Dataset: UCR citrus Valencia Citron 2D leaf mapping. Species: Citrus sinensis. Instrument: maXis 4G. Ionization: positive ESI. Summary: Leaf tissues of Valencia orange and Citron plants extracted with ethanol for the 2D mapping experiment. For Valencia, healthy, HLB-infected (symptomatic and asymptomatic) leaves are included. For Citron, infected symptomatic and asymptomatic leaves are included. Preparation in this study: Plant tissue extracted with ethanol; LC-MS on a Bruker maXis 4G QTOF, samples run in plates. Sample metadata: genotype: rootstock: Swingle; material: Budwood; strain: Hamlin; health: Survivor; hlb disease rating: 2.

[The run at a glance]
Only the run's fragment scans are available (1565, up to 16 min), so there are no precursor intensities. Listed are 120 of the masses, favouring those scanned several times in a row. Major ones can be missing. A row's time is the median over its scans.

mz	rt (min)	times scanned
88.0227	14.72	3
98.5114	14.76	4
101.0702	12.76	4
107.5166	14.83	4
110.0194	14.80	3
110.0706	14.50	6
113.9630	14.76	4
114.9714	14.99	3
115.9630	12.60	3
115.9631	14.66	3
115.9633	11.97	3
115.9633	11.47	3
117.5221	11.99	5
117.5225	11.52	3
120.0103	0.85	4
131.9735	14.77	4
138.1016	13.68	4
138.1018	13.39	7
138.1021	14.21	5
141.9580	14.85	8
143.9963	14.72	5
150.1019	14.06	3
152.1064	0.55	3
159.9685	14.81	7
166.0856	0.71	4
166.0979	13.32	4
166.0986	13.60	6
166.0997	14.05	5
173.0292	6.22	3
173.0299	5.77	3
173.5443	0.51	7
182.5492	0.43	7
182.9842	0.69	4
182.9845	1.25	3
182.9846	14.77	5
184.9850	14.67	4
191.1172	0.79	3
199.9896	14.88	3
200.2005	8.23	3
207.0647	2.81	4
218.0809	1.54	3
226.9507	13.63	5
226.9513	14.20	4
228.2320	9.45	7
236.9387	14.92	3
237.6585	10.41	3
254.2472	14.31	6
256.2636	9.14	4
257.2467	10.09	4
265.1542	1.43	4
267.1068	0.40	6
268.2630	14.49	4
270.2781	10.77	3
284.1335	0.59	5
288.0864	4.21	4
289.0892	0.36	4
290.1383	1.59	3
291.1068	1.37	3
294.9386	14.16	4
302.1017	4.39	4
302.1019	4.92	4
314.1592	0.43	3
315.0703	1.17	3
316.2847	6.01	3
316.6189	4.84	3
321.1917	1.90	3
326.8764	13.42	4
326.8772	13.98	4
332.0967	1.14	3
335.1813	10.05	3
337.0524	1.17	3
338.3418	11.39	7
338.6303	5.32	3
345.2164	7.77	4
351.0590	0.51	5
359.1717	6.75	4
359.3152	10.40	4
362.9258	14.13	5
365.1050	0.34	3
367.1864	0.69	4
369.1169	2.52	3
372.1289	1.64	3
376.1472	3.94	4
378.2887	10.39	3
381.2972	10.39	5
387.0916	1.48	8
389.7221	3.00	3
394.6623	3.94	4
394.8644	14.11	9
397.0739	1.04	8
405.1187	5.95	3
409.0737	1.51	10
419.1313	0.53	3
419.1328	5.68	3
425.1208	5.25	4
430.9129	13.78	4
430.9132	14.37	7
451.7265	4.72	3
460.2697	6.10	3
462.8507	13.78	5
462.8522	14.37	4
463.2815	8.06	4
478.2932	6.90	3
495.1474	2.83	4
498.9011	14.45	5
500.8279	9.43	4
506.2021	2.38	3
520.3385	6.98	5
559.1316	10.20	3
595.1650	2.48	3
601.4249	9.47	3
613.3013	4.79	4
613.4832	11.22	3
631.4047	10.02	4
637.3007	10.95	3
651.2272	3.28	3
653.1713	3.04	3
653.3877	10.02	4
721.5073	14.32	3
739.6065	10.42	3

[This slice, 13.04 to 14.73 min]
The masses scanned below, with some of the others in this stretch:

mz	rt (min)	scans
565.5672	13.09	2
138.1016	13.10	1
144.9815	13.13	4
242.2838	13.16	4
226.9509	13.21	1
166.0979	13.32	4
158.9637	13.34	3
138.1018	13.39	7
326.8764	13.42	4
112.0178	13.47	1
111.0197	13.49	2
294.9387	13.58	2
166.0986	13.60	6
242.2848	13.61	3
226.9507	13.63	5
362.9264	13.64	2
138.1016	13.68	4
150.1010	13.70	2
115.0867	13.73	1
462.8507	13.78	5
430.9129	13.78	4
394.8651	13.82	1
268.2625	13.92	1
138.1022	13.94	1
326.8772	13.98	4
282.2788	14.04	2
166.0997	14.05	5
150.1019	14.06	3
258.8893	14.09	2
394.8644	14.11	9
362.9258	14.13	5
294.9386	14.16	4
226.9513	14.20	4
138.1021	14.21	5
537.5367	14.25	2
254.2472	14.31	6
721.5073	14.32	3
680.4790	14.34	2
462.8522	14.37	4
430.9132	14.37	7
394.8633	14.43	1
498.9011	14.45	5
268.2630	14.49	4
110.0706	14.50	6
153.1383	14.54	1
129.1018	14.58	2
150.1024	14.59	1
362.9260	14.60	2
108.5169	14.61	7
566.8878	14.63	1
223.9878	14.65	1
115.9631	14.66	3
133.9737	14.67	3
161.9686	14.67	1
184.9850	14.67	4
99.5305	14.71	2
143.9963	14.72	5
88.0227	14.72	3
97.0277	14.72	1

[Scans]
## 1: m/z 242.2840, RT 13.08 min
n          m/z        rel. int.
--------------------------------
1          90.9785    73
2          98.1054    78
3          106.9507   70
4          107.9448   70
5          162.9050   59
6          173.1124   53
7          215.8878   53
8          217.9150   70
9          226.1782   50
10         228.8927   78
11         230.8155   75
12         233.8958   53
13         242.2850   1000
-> Ion formula probably C16H36N+.

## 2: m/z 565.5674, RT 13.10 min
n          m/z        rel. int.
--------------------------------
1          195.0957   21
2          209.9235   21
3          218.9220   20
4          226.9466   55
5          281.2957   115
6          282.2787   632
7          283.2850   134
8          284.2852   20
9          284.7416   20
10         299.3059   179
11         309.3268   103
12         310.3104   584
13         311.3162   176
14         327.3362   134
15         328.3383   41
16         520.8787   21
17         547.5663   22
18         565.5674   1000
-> Likely N-[2-(hexadecanoylamino)ethyl]octadecanamide, CCCCCCCCCCCCCCCCCC(=O)NCCNC(=O)CCCCCCCCCCCCCCC or a close isomer (C36H72N2O2, [M+H]+). Confidence 0.72.
Peaks: 565.5674 C36H73N2O2+ (precursor) | 327.3362 C20H43N2O+ | 310.3104 C20H40NO+ | 309.3268 C20H41N2+ | 299.3059 C18H39N2O+ | 282.2787 C18H36NO+ | 281.2957 C18H37N2+

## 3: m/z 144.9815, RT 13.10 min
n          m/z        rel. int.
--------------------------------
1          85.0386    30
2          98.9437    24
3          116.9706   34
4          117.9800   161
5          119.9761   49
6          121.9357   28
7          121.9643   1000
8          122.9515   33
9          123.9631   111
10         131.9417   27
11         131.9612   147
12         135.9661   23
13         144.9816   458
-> Likely inorganic or metal-containing ion. Confidence 0.80.

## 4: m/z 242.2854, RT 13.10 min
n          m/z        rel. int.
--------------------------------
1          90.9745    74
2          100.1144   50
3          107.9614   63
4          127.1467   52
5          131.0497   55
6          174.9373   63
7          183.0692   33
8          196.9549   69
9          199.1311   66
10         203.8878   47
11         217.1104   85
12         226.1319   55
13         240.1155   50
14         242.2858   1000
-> Ion formula probably C16H36N+. This scan alone may not settle the call.

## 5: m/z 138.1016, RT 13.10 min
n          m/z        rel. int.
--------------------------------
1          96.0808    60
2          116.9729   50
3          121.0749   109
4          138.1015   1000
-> Ion C7H12N3+, likely [M+H]+ of C7H11N3; structure open. Confidence 0.84.
Peaks: 138.1015 C7H12N3+ (precursor) | 121.0749 C7H9N2+ | 96.0808 C6H10N+

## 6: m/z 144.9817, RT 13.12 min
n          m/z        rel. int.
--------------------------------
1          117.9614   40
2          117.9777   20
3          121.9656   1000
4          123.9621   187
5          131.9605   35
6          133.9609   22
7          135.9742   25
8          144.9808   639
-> Likely inorganic or metal-containing ion. Confidence 0.80.

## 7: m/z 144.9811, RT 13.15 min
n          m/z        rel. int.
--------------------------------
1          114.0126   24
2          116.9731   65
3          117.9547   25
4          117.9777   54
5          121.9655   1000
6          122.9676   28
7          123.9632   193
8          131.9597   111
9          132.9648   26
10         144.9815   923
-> Likely inorganic or metal-containing ion. Confidence 0.80.

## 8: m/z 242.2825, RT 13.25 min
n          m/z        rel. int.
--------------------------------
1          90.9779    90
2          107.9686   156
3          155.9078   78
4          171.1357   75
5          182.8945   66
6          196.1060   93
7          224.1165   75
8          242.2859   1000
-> Ion formula probably C16H36N+. This scan alone may not settle the call.

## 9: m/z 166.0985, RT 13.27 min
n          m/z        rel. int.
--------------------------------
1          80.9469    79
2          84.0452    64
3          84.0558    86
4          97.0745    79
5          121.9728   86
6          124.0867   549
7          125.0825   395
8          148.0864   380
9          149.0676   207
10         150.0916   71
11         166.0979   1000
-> Ion formula probably C8H12N3O+. This scan alone may not settle the call. Confidence 0.76.
Chance of each structure for C8H11N3O [M+H]+: 0.06 N-(2,5-dimethylpyrimidin-4-yl)acetamide, CC(=O)Nc1nc(C)ncc1C (in silico) | 0.03 CC(=O)Nc1cnc(C)nc1C (in silico) | 0.03 CC(=O)Nc1nc(C)cnc1C (in silico) | 0.88 not listed
Peaks: 166.0979 C8H12N3O+ (precursor) | 148.0864 C8H10N3+ | 124.0867 C6H10N3+ | 97.0745 C5H9N2+ | 84.0558 C3H6N3+ | 84.0452 C4H6NO+

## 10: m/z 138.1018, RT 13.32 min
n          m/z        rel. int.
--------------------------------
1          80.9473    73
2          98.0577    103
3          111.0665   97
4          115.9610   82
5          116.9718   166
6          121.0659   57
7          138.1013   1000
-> Composition C7H12N3+; not identified further. This scan alone may not settle the call.

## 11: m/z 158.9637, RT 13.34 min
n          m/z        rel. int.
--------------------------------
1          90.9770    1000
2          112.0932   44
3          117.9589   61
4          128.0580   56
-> Likely salt cluster ion. This scan alone may not settle the call. Confidence 0.95.

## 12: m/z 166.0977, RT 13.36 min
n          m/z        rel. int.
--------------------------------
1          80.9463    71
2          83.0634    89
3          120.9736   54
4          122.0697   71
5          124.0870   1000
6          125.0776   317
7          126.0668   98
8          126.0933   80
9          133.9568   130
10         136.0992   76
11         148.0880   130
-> Precursor loses H2O to 148.0880, C2H2O to 124.0870.

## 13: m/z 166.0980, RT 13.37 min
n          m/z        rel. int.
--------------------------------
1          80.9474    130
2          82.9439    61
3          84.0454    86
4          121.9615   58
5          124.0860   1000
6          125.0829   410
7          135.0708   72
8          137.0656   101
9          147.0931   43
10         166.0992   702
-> Small ions: 84.0454 C4H6NO+. Ranked ion formulas (unconfirmed): C8H12N3O+, score 0.35.

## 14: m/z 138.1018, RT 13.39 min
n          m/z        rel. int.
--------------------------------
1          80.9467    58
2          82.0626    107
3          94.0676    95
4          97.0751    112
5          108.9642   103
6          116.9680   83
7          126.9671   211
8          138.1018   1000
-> Ion formula probably C7H12N3+. This scan alone may not settle the call.

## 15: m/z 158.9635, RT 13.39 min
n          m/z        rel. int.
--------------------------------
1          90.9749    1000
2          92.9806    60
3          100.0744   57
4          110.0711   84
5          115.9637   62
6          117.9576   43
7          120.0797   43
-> Likely salt cluster ion. This scan alone may not settle the call. Confidence 0.95.

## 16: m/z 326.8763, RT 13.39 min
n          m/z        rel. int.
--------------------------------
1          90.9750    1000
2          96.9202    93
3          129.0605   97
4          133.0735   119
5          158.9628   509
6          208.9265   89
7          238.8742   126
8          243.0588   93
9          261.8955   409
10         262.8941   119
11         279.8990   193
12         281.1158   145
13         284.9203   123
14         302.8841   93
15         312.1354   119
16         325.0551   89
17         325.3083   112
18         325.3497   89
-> Likely inorganic or metal-containing ion. This scan alone may not settle the call. Confidence 0.70.

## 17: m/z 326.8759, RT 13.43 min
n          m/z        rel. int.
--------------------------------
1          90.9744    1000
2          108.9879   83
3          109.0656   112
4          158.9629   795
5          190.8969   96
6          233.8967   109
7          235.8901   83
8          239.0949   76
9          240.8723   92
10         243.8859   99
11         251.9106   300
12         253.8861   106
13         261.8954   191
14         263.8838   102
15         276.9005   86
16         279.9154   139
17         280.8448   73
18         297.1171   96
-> Likely inorganic or metal-containing ion. This scan alone may not settle the call. Confidence 0.70.

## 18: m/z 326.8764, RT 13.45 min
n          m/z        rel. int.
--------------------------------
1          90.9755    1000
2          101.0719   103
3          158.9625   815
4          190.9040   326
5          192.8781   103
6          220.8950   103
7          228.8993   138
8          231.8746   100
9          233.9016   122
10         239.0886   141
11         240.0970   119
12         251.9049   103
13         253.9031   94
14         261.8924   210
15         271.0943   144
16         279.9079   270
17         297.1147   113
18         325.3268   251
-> Likely inorganic or metal-containing ion. This scan alone may not settle the call. Confidence 0.75.

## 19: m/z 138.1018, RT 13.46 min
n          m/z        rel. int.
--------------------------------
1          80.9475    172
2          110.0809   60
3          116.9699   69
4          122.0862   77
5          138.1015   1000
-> Composition C7H12N3+; not identified further. This scan alone may not settle the call.

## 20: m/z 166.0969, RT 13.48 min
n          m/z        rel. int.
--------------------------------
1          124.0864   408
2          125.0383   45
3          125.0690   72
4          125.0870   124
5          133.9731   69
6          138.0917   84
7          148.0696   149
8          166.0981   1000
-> Ion formula probably C8H12N3O+. This scan alone may not settle the call.

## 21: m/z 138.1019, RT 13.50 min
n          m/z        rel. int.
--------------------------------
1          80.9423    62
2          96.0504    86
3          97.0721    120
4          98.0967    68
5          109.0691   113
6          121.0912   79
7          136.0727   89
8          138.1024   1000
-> Composition C7H12N3+; not identified further. This scan alone may not settle the call.

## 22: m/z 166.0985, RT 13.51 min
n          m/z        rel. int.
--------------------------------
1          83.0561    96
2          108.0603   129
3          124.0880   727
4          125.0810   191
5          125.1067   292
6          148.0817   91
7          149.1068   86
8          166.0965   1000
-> Ion formula probably C8H12N3O+. This scan alone may not settle the call.

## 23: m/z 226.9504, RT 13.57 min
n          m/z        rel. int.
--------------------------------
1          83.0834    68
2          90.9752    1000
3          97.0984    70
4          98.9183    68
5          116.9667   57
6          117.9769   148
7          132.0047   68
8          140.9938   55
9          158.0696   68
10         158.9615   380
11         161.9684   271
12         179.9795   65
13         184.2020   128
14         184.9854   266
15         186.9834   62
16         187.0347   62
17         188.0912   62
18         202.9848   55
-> Likely salt cluster ion. Confidence 0.80.

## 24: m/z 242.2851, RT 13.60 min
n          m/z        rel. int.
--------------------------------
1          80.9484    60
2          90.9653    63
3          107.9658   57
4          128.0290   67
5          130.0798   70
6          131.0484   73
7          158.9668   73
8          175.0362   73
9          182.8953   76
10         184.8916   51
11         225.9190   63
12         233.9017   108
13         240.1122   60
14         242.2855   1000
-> Ion formula probably C16H36N+. This scan alone may not settle the call.

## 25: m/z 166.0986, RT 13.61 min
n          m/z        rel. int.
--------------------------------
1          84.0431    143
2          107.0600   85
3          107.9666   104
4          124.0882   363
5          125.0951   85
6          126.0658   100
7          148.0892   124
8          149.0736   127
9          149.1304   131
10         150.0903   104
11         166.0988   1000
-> Ion formula probably C8H12N3O+. This scan alone may not settle the call.

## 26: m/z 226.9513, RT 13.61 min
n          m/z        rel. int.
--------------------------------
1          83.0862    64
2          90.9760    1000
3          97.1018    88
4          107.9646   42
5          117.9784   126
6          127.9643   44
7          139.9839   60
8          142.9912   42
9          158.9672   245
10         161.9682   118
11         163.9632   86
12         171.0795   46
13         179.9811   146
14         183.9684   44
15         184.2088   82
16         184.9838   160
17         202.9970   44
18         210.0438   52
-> Likely salt cluster ion. Confidence 0.80.

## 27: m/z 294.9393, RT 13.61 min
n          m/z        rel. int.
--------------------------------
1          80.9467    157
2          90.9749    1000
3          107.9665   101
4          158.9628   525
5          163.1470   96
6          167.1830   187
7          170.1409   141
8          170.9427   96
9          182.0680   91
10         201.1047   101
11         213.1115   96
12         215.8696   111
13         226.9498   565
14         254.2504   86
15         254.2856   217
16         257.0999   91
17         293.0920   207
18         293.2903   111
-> Likely salt cluster ion. This scan alone may not settle the call. Confidence 0.94.

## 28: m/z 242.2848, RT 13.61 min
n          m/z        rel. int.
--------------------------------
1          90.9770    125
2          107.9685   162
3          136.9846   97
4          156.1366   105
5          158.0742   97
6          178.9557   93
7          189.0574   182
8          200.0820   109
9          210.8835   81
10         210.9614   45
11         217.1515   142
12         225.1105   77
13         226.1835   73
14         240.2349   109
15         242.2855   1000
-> Ion formula probably C16H36N+. This scan alone may not settle the call.

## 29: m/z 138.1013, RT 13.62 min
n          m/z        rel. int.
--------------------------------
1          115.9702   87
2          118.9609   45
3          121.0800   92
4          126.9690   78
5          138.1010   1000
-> Ion formula probably C7H12N3+. This scan alone may not settle the call.

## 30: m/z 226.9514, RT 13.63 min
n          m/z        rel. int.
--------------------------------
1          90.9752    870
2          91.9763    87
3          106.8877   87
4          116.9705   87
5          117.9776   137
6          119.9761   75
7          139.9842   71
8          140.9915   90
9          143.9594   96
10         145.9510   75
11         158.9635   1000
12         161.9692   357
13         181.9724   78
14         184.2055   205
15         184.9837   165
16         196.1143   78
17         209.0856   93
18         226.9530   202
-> Likely salt cluster ion. Confidence 0.80.

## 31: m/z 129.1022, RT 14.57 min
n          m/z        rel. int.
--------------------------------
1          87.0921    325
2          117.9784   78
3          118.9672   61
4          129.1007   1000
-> Ion C6H13N2O+, likely [M+H]+ of C6H12N2O; structure open. Confidence 0.95.
Chance of each structure for C6H12N2O [M+H]+: 0.13 1-Acetylpiperazine, CC(=O)N1CCNCC1 | 0.87 not listed
Peaks: 129.1007 C6H13N2O+ (precursor) | 87.0921 C4H11N2+

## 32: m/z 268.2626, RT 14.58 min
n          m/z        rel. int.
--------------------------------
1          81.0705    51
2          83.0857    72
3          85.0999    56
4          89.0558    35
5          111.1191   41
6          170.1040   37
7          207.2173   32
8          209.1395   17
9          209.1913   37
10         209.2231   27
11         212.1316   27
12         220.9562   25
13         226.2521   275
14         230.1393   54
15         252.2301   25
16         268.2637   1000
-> Composition C17H34NO+; not identified further. Confidence 0.95.
Peaks: 268.2637 C17H34NO+ (precursor) | 252.2301 C16H30NO+ | 226.2521 C15H32N+ | 209.1913 C14H25O+ | 85.0999 C6H13+ | 83.0857 C6H11+ | 81.0705 C6H9+

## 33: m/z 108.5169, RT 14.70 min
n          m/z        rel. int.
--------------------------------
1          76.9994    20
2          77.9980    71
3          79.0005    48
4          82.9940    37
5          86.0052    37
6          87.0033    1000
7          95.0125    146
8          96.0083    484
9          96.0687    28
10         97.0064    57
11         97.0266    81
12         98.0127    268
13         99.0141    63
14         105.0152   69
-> Not annotated.

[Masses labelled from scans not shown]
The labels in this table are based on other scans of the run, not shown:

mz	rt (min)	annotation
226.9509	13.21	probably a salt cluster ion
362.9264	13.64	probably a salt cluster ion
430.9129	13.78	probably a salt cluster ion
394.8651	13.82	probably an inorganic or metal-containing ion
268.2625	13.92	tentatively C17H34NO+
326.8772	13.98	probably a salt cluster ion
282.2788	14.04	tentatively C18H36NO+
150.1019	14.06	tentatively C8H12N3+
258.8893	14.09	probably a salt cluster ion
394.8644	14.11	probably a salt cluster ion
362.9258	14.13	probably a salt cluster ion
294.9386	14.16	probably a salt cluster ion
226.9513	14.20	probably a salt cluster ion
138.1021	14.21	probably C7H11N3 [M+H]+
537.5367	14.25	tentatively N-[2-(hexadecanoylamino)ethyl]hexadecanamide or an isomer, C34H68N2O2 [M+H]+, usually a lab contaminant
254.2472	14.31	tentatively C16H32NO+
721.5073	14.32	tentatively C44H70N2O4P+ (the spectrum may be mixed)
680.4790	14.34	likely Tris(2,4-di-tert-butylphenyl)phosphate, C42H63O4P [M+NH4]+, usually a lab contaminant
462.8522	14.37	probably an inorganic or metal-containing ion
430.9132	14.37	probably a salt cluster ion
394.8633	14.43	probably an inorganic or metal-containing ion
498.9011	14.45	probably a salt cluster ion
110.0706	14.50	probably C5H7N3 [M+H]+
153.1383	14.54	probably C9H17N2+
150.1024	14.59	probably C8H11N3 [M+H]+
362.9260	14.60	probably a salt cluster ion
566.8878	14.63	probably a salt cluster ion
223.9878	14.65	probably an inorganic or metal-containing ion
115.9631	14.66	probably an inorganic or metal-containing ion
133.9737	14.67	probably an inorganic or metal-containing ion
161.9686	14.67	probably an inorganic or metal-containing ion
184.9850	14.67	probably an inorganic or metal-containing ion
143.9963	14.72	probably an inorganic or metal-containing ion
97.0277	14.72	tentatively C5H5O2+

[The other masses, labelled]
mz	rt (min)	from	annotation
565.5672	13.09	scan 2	likely N-[2-(hexadecanoylamino)ethyl]octadecanamide or an isomer, C36H72N2O2 [M+H]+, usually a lab contaminant
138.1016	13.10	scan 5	probably C7H11N3 [M+H]+
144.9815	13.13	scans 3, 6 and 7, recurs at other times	probably an inorganic or metal-containing ion (perhaps background, or a peak's tail)
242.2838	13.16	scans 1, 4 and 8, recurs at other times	tentatively C16H36N+ (perhaps background, or a peak's tail)
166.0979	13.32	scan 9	tentatively C8H12N3O+
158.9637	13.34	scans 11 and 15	probably a salt cluster ion
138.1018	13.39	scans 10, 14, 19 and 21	probably C7H12N3+
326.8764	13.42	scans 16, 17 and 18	probably an inorganic or metal-containing ion
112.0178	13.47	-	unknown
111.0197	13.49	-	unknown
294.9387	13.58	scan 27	probably a salt cluster ion
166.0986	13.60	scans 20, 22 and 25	tentatively C8H12N3O+
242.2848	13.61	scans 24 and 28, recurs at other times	tentatively C16H36N+ (perhaps background, or a peak's tail)
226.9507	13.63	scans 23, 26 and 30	probably a salt cluster ion
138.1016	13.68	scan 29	tentatively C7H12N3+
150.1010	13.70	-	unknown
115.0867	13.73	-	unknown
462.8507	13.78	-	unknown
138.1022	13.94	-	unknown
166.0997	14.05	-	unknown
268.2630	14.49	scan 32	C17H34NO+
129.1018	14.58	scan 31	probably C6H12N2O [M+H]+
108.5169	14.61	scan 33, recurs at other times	unknown (perhaps background, or a peak's tail)
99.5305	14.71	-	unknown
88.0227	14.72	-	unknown